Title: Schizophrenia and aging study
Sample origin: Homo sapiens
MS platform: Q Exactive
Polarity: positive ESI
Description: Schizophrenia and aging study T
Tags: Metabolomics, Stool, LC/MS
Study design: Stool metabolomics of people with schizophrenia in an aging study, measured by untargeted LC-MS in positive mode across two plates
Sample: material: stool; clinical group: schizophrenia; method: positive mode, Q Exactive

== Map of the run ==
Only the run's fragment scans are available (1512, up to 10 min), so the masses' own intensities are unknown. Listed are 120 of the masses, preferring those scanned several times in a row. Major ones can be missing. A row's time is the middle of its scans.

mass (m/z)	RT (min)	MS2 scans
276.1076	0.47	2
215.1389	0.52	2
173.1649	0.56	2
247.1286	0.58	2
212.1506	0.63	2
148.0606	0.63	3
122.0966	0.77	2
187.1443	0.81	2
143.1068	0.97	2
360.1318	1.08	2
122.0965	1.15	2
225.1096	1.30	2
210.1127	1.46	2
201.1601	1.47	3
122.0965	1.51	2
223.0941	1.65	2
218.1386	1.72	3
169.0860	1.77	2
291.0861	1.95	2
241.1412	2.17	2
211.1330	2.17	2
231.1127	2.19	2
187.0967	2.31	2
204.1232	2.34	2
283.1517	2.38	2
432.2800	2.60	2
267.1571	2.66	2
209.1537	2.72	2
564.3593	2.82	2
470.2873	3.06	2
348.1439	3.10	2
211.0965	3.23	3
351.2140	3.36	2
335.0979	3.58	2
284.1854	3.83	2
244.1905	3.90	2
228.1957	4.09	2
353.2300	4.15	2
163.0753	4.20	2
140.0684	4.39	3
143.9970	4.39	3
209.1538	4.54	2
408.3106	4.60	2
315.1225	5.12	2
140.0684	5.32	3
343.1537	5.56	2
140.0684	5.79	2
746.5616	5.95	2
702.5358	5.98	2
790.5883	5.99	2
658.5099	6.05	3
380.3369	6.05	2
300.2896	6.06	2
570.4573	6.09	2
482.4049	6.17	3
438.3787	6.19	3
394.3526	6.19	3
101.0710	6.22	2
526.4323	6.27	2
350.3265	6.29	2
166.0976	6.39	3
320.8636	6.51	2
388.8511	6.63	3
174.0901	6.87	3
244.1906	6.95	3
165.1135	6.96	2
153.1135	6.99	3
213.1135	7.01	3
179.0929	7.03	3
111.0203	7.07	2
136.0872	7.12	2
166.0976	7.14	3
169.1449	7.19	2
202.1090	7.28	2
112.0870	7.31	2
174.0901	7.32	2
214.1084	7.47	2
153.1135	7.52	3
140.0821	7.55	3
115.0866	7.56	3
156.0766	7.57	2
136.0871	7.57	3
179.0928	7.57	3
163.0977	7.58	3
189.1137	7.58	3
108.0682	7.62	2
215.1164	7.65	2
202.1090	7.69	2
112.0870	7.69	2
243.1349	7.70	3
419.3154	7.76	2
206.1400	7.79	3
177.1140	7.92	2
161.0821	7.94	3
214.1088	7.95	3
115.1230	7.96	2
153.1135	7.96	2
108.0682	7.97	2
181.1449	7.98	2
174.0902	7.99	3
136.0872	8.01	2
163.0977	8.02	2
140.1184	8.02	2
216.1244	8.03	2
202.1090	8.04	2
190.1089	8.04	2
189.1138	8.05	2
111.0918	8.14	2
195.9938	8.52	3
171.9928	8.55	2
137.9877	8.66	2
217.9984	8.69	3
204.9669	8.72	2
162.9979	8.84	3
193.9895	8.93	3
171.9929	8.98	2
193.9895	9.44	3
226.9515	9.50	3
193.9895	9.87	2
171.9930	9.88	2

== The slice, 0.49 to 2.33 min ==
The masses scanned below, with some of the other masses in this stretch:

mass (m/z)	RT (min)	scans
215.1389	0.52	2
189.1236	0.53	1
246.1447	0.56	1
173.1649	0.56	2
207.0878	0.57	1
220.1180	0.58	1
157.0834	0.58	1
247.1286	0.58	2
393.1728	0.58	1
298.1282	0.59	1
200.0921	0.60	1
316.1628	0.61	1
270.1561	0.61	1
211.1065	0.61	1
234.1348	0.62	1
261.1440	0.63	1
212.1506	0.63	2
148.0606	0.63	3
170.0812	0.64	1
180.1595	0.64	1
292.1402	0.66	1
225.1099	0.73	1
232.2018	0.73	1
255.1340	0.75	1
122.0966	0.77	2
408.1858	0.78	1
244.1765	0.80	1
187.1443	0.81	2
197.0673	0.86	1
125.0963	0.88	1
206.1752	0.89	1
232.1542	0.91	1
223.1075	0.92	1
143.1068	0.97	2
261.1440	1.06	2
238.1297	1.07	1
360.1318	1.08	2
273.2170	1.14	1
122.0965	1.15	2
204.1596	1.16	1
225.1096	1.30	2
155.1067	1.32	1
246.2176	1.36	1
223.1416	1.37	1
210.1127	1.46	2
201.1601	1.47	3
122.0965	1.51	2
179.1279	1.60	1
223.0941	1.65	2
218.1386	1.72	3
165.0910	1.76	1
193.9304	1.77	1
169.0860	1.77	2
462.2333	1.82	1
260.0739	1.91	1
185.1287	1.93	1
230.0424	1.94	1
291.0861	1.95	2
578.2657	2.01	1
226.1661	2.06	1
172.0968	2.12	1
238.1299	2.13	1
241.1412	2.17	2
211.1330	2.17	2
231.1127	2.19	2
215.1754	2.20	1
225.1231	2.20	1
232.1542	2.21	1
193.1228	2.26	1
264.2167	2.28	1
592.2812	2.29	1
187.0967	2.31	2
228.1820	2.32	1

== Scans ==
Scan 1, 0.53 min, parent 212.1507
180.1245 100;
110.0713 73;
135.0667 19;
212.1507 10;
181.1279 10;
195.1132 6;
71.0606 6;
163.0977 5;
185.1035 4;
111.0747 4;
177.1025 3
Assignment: Ion C9H18N5O+, likely [M+H]+ of C9H17N5O; structure open. Estimated probability 0.71.
Assigned peaks:
- 71.0606 C3H7N2+
- 110.0713 C5H8N3+
- 135.0667 C6H7N4+
- 163.0977 C8H11N4+
- 180.1245 C8H14N5+
- 212.1507 C9H18N5O+ (precursor)

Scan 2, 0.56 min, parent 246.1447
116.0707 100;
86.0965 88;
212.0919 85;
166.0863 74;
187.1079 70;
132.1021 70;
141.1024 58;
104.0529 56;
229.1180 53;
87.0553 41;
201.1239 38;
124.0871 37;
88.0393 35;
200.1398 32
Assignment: Ion C10H20N3O4+, likely [M+H]+ of C10H19N3O4; structure open. Estimated probability 0.92. Class: Carboxylic acids and derivatives.
Ranked candidates for C10H19N3O4 [M+H]+:
- Asparaginyl-Isoleucine, CCC(C)C(NC(=O)C(N)CC(N)=O)C(=O)O (18%)
- Asn-Leu, CC(C)CC(NC(=O)C(N)CC(N)=O)C(=O)O (4%)
- not listed (78%)
Assigned peaks:
- 86.0965 C5H12N+
- 87.0553 C3H7N2O+
- 88.0393 C3H6NO2+
- 116.0707 C5H10NO2+
- 124.0871 C6H10N3+
- 132.1021 C6H14NO2+
- 141.1024 C7H13N2O+
- 166.0863 C9H12NO2+
- 187.1079 C8H15N2O3+
- 200.1398 C9H18N3O2+
- 201.1239 C9H17N2O3+
- 229.1180 C10H17N2O4+

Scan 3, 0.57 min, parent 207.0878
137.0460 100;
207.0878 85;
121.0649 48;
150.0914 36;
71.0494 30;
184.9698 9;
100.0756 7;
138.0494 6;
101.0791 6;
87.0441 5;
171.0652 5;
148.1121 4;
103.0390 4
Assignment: Ion formula probably C9H11N4O2+. Estimated probability 0.68.
Assigned peaks:
- 71.0494 C4H7O+
- 87.0441 C4H7O2+
- 137.0460 C5H5N4O+
- 207.0878 C9H11N4O2+ (precursor)

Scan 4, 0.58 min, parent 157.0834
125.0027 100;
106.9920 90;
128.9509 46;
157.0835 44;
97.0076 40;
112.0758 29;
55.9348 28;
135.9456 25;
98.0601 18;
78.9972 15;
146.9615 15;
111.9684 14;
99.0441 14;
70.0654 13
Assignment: Low-mass fragments fit 112.0758 C6H10NO+, 99.0441 C5H7O2+, 98.0601 C5H8NO+.

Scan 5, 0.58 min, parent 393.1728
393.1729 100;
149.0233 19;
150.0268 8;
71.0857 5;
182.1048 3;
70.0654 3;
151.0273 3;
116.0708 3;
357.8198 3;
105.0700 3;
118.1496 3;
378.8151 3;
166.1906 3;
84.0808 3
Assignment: Low-mass fragments fit 116.0708 C5H10NO2+, 105.0700 C8H9+, 84.0808 C5H10N+, 71.0857 C5H11+, 70.0654 C4H8N+. Often a marker: 70.0654 (proline immonium); isomers are possible.

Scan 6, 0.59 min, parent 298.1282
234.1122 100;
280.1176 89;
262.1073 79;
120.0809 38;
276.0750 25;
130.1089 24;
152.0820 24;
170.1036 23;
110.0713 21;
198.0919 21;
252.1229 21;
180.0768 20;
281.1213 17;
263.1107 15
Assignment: Ion C14H20NO6+, likely [M+H]+ of C14H19NO6; structure open. Estimated probability 0.95. Class: Carboxylic acids and derivatives.
Ranked candidates for C14H19NO6 [M+H]+:
- O=C(O)C(Cc1ccccc1)NCC(=O)C(O)C(O)CO (9%)
- O=C(O)C(Cc1ccccc1)NCC1(O)OCC(O)C1O (6%)
- not listed (85%)
Assigned peaks:
- 120.0809 C8H10N+
- 198.0919 C13H12NO+
- 234.1122 C13H16NO3+
- 252.1229 C13H18NO4+
- 262.1073 C14H16NO4+
- 280.1176 C14H18NO5+

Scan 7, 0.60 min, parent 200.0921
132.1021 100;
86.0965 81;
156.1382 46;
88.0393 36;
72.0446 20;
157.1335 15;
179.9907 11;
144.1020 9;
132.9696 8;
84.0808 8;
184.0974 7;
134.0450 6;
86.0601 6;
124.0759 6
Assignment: Ion formula probably C9H14NO4+. This scan alone may not settle the call. Estimated probability 0.86.
Assigned peaks:
- 72.0446 C3H6NO+
- 84.0808 C5H10N+
- 86.0601 C4H8NO+
- 86.0965 C5H12N+
- 88.0393 C3H6NO2+
- 124.0759 C7H10NO+
- 134.0450 C4H8NO4+
- 144.1020 C7H14NO2+

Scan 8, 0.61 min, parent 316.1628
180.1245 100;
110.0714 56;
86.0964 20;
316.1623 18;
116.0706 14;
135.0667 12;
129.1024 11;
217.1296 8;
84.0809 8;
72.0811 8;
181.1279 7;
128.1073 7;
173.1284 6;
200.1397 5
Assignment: Ion formula probably C15H23N3NaO3+. Another ion of the same compound would help confirm this.

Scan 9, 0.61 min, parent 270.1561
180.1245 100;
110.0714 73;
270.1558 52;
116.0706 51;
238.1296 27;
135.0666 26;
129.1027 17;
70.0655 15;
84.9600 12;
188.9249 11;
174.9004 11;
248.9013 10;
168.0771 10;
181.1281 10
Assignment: Ion formula probably C11H20N5O3+. Estimated probability 0.53.
Assigned peaks:
- 70.0655 C4H8N+
- 110.0714 C5H8N3+
- 116.0706 C5H10NO2+
- 129.1027 C6H13N2O+
- 135.0666 C6H7N4+
- 168.0771 C7H10N3O2+
- 180.1245 C8H14N5+
- 238.1296 C10H16N5O2+
- 270.1558 C11H20N5O3+ (precursor)

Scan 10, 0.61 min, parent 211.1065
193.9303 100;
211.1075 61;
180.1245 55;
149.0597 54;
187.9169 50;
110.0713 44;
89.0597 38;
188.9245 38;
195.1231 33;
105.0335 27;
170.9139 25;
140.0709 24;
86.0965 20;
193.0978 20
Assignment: Low-mass fragments fit 140.0709 C7H10NO2+, 89.0597 C4H9O2+, 86.0965 C5H12N+. Often a marker: 89.0597 (polyethylene glycol unit), 86.0965 (leucine or isoleucine immonium); isomers are possible.

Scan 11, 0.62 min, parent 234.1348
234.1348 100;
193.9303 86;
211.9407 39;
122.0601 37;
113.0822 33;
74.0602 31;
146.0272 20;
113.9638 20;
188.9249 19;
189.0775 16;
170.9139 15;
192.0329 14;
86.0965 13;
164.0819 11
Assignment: The ion is C11H16N5O+. This scan alone may not settle the call.

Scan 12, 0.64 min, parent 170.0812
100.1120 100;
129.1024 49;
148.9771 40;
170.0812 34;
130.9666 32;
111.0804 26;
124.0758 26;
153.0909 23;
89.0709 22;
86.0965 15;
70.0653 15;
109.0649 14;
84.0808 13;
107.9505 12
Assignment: The ion is C8H12NO3+. This scan alone may not settle the call. Much of the strong signal is not assigned to this ion.

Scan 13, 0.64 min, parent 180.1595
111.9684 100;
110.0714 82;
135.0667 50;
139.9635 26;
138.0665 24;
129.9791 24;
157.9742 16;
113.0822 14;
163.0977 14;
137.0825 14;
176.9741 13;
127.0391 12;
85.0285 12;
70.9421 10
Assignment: Reads as inorganic or metal-containing ion. This scan alone may not settle the call. Estimated probability 0.78.

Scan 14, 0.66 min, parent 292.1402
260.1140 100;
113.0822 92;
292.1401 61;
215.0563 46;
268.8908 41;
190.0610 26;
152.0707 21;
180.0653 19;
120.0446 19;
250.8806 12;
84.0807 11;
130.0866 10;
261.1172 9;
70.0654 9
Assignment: Ion formula probably C12H22NO7+. This scan alone may not settle the call.

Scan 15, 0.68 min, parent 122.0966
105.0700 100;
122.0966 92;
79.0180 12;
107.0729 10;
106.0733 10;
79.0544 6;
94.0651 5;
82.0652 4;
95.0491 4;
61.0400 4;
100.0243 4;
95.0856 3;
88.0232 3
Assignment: The ion is C8H12N+. Estimated probability 1.00. Class: Benzene and substituted derivatives.
Assigned peaks:
- 79.0544 C6H7+
- 94.0651 C6H8N+
- 105.0700 C8H9+
- 122.0966 C8H12N+ (precursor)

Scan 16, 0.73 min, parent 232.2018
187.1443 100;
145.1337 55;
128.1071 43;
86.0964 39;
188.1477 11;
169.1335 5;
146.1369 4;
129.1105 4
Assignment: Ion C11H26N3O2+, likely [M+NH4]+ of C11H22N2O2; structure open. Estimated probability 0.90. Class: Carboxylic acids and derivatives.
Assigned peaks:
- 86.0964 C5H12N+
- 128.1071 C7H14NO+
- 145.1337 C7H17N2O+
- 169.1335 C9H17N2O+
- 187.1443 C9H19N2O2+

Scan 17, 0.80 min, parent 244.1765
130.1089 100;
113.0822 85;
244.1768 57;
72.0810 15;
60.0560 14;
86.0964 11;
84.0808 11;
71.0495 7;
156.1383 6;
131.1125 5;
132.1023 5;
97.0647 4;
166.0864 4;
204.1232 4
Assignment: The ion is C10H22N5O2+. Estimated probability 0.93.
Assigned peaks:
- 71.0495 C4H7O+
- 72.0810 C4H10N+
- 84.0808 C5H10N+
- 86.0964 C5H12N+
- 97.0647 C6H9O+
- 113.0822 C4H9N4+
- 132.1023 C6H14NO2+
- 244.1768 C10H22N5O2+ (precursor)

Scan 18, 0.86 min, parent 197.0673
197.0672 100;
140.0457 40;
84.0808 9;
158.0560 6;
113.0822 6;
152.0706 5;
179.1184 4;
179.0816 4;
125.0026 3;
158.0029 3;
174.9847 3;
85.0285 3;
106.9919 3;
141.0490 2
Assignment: Ion C7H9N4O3+, likely [M+H]+ of C7H8N4O3; structure open. Estimated probability 0.96.
Ranked candidates for C7H8N4O3 [M+H]+:
- 1,7-dimethyluric acid, Cn1c(=O)[nH]c2[nH]c(=O)n(C)c2c1=O (18%)
- not listed (82%)
Assigned peaks:
- 85.0285 C4H5O2+
- 113.0822 C4H9N4+
- 140.0457 C5H6N3O2+
- 158.0560 C5H8N3O3+
- 197.0672 C7H9N4O3+ (precursor)

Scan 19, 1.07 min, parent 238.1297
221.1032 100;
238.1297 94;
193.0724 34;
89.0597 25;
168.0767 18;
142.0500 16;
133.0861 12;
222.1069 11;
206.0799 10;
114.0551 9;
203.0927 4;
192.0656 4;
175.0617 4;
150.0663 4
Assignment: Precursor ion composition C10H16N5O2+; no structure assigned.
Assigned peaks:
- 114.0551 C5H8NO2+
- 168.0767 C7H10N3O2+
- 175.0617 C8H7N4O+
- 193.0724 C8H9N4O2+
- 203.0927 C10H11N4O+
- 206.0799 C9H10N4O2+•
- 221.1032 C10H13N4O2+
- 238.1297 C10H16N5O2+ (precursor)

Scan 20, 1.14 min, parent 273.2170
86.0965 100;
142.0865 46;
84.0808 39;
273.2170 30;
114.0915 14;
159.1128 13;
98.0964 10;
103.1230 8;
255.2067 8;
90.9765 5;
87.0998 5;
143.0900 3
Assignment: Ion C14H29N2O3+, likely [M+H]+ of C14H28N2O3; structure open. Estimated probability 0.88.
Assigned peaks:
- 84.0808 C5H10N+
- 86.0965 C5H12N+
- 98.0964 C6H12N+
- 103.1230 C5H15N2+
- 114.0915 C6H12NO+
- 142.0865 C7H12NO2+
- 159.1128 C7H15N2O2+
- 255.2067 C14H27N2O2+
- 273.2170 C14H29N2O3+ (precursor)

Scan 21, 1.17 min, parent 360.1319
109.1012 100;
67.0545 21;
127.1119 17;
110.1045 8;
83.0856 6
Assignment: Ion C12H26NO9S+, likely [M+NH4]+ of C12H22O9S; structure open. Another ion of the same compound would help confirm this. Estimated probability 0.77.
Assigned peaks:
- 67.0545 C5H7+
- 83.0856 C6H11+
- 109.1012 C8H13+
- 127.1119 C8H15O+

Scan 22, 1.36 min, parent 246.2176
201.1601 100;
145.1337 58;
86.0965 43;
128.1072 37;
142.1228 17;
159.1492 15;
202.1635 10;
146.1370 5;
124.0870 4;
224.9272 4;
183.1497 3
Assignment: The ion is C12H28N3O2+. Estimated probability 1.00. Class: Carboxylic acids and derivatives.
Assigned peaks:
- 86.0965 C5H12N+
- 124.0870 C6H10N3+
- 128.1072 C7H14NO+
- 142.1228 C8H16NO+
- 145.1337 C7H17N2O+
- 159.1492 C8H19N2O+
- 201.1601 C10H21N2O2+

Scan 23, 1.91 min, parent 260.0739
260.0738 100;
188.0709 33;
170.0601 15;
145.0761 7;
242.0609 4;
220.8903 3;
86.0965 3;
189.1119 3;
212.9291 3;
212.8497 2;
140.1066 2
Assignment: Tentative formulas, best first: C14H14NO2S+, score 0.81. Under C14H14NO2S+: fragments: 188.0709 C11H10NO2+, 170.0601 C11H8NO+.

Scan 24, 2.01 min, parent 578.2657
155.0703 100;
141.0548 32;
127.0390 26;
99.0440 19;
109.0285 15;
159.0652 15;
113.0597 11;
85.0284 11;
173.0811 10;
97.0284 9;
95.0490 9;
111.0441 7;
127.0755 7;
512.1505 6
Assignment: Ion C22H44NO16+, likely [M+NH4]+ of C22H40O16; structure open. Estimated probability 0.96. Class: Organooxygen compounds.
Ranked candidates for C22H40O16 [M+NH4]+:
- OCC1OC(COCC2C(CO)OC(COCC3C(CO)OC(O)C(O)C3O)C(O)C2O)C(O)C(O)C1O (15%)
- not listed (85%)
Assigned peaks:
- 85.0284 C4H5O2+
- 95.0490 C6H7O+
- 97.0284 C5H5O2+
- 99.0440 C5H7O2+
- 109.0285 C6H5O2+
- 111.0441 C6H7O2+
- 113.0597 C6H9O2+
- 127.0390 C6H7O3+
- 127.0755 C7H11O2+
- 141.0548 C7H9O3+
- 155.0703 C8H11O3+
- 159.0652 C7H11O4+
- 173.0811 C8H13O4+

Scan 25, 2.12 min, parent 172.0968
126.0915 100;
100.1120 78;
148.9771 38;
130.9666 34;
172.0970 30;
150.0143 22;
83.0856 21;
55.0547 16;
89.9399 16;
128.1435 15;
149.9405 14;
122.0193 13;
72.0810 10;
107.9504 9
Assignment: The ion is C8H14NO3+. Estimated probability 0.98.
Assigned peaks:
- 55.0547 C4H7+
- 72.0810 C4H10N+
- 83.0856 C6H11+
- 100.1120 C6H14N+
- 126.0915 C7H12NO+
- 172.0970 C8H14NO3+ (precursor)

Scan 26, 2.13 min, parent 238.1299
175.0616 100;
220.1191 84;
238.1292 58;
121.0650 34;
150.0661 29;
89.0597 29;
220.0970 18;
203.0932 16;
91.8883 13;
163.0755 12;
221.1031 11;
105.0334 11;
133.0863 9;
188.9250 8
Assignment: Ion formula probably C10H16N5O2+. Estimated probability 0.74.
Assigned peaks:
- 105.0334 C7H5O+
- 150.0661 C7H8N3O+
- 175.0616 C8H7N4O+
- 203.0932 C10H11N4O+
- 220.1191 C10H14N5O+
- 221.1031 C10H13N4O2+
- 238.1292 C10H16N5O2+ (precursor)

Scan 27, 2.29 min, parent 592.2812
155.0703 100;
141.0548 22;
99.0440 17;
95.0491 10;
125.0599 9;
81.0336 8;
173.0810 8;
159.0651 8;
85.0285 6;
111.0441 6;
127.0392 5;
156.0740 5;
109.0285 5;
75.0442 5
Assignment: Ion C23H46NO16+, likely [M+NH4]+ of C23H42O16; structure open. Estimated probability 0.96. Class: Organooxygen compounds.
Assigned peaks:
- 75.0442 C3H7O2+
- 81.0336 C5H5O+
- 85.0285 C4H5O2+
- 95.0491 C6H7O+
- 99.0440 C5H7O2+
- 109.0285 C6H5O2+
- 111.0441 C6H7O2+
- 125.0599 C7H9O2+
- 127.0392 C6H7O3+
- 141.0548 C7H9O3+
- 155.0703 C8H11O3+
- 159.0651 C7H11O4+
- 173.0810 C8H13O4+

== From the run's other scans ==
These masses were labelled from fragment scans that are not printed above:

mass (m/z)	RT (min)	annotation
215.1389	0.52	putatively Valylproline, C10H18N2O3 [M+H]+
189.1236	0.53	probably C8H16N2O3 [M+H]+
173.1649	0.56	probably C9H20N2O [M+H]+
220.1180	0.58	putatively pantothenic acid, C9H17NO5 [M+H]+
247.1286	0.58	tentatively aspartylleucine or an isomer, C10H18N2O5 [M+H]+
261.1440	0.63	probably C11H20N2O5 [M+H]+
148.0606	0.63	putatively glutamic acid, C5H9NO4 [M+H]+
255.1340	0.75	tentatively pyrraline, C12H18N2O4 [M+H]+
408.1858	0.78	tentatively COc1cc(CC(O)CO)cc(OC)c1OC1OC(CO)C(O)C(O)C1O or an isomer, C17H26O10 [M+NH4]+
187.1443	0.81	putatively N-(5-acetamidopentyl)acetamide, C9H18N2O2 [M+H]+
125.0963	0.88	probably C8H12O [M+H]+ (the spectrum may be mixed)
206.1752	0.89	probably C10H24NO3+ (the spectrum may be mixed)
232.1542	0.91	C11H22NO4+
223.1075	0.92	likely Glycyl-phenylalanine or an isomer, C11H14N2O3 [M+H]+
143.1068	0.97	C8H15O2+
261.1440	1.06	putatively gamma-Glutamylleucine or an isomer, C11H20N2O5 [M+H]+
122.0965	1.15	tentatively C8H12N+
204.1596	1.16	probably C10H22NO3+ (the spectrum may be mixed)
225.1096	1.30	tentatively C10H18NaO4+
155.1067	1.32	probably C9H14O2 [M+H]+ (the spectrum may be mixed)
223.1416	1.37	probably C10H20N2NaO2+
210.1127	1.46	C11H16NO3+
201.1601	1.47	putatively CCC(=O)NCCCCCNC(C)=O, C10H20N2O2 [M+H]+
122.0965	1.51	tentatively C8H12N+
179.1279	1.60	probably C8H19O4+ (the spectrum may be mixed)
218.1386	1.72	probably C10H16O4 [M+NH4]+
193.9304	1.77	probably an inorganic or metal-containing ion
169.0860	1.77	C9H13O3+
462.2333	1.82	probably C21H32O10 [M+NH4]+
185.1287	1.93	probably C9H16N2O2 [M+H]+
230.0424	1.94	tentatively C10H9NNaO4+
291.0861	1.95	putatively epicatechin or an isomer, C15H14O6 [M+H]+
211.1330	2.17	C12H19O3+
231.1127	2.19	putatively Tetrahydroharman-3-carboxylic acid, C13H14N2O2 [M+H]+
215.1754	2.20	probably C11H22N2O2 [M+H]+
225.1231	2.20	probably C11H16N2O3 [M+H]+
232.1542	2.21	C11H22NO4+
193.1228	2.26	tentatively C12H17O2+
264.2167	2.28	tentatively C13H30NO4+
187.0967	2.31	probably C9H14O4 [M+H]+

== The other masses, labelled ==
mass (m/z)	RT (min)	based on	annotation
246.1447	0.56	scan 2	probably C10H19N3O4 [M+H]+
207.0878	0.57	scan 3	tentatively C9H11N4O2+
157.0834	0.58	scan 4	unlabelled
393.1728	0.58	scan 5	unlabelled
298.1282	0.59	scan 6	probably C14H19NO6 [M+H]+
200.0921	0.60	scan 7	tentatively C9H14NO4+
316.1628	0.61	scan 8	tentatively C15H23N3NaO3+
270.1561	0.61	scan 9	tentatively C11H20N5O3+
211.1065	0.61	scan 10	unlabelled
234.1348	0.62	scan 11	probably C11H16N5O+
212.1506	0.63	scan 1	probably C9H17N5O [M+H]+
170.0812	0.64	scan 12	probably C8H12NO3+ (the spectrum may be mixed)
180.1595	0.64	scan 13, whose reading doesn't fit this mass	unlabelled
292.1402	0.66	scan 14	tentatively C12H22NO7+
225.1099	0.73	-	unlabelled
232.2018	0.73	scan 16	probably C11H22N2O2 [M+NH4]+
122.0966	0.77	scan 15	C8H12N+
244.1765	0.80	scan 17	C10H22N5O2+
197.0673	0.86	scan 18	probably C7H8N4O3 [M+H]+
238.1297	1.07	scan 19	C10H16N5O2+
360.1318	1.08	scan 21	probably C12H22O9S [M+NH4]+
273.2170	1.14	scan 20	probably C14H28N2O3 [M+H]+
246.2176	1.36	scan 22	C12H28N3O2+
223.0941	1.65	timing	probably [M+Na]+ of the molecule that gives 218.1386 (C10H16O4)
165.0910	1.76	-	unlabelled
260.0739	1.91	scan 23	unlabelled
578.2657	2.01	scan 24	probably C22H40O16 [M+NH4]+
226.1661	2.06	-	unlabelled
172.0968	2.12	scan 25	C8H14NO3+
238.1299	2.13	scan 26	tentatively C10H16N5O2+
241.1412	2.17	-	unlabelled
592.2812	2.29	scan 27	probably C23H42O16 [M+NH4]+
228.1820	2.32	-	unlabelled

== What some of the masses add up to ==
- At 1.72 min, 2 masses probably come from one molecule, C10H16O4: 218.1386 [M+NH4]+ and 223.0941 [M+Na]+.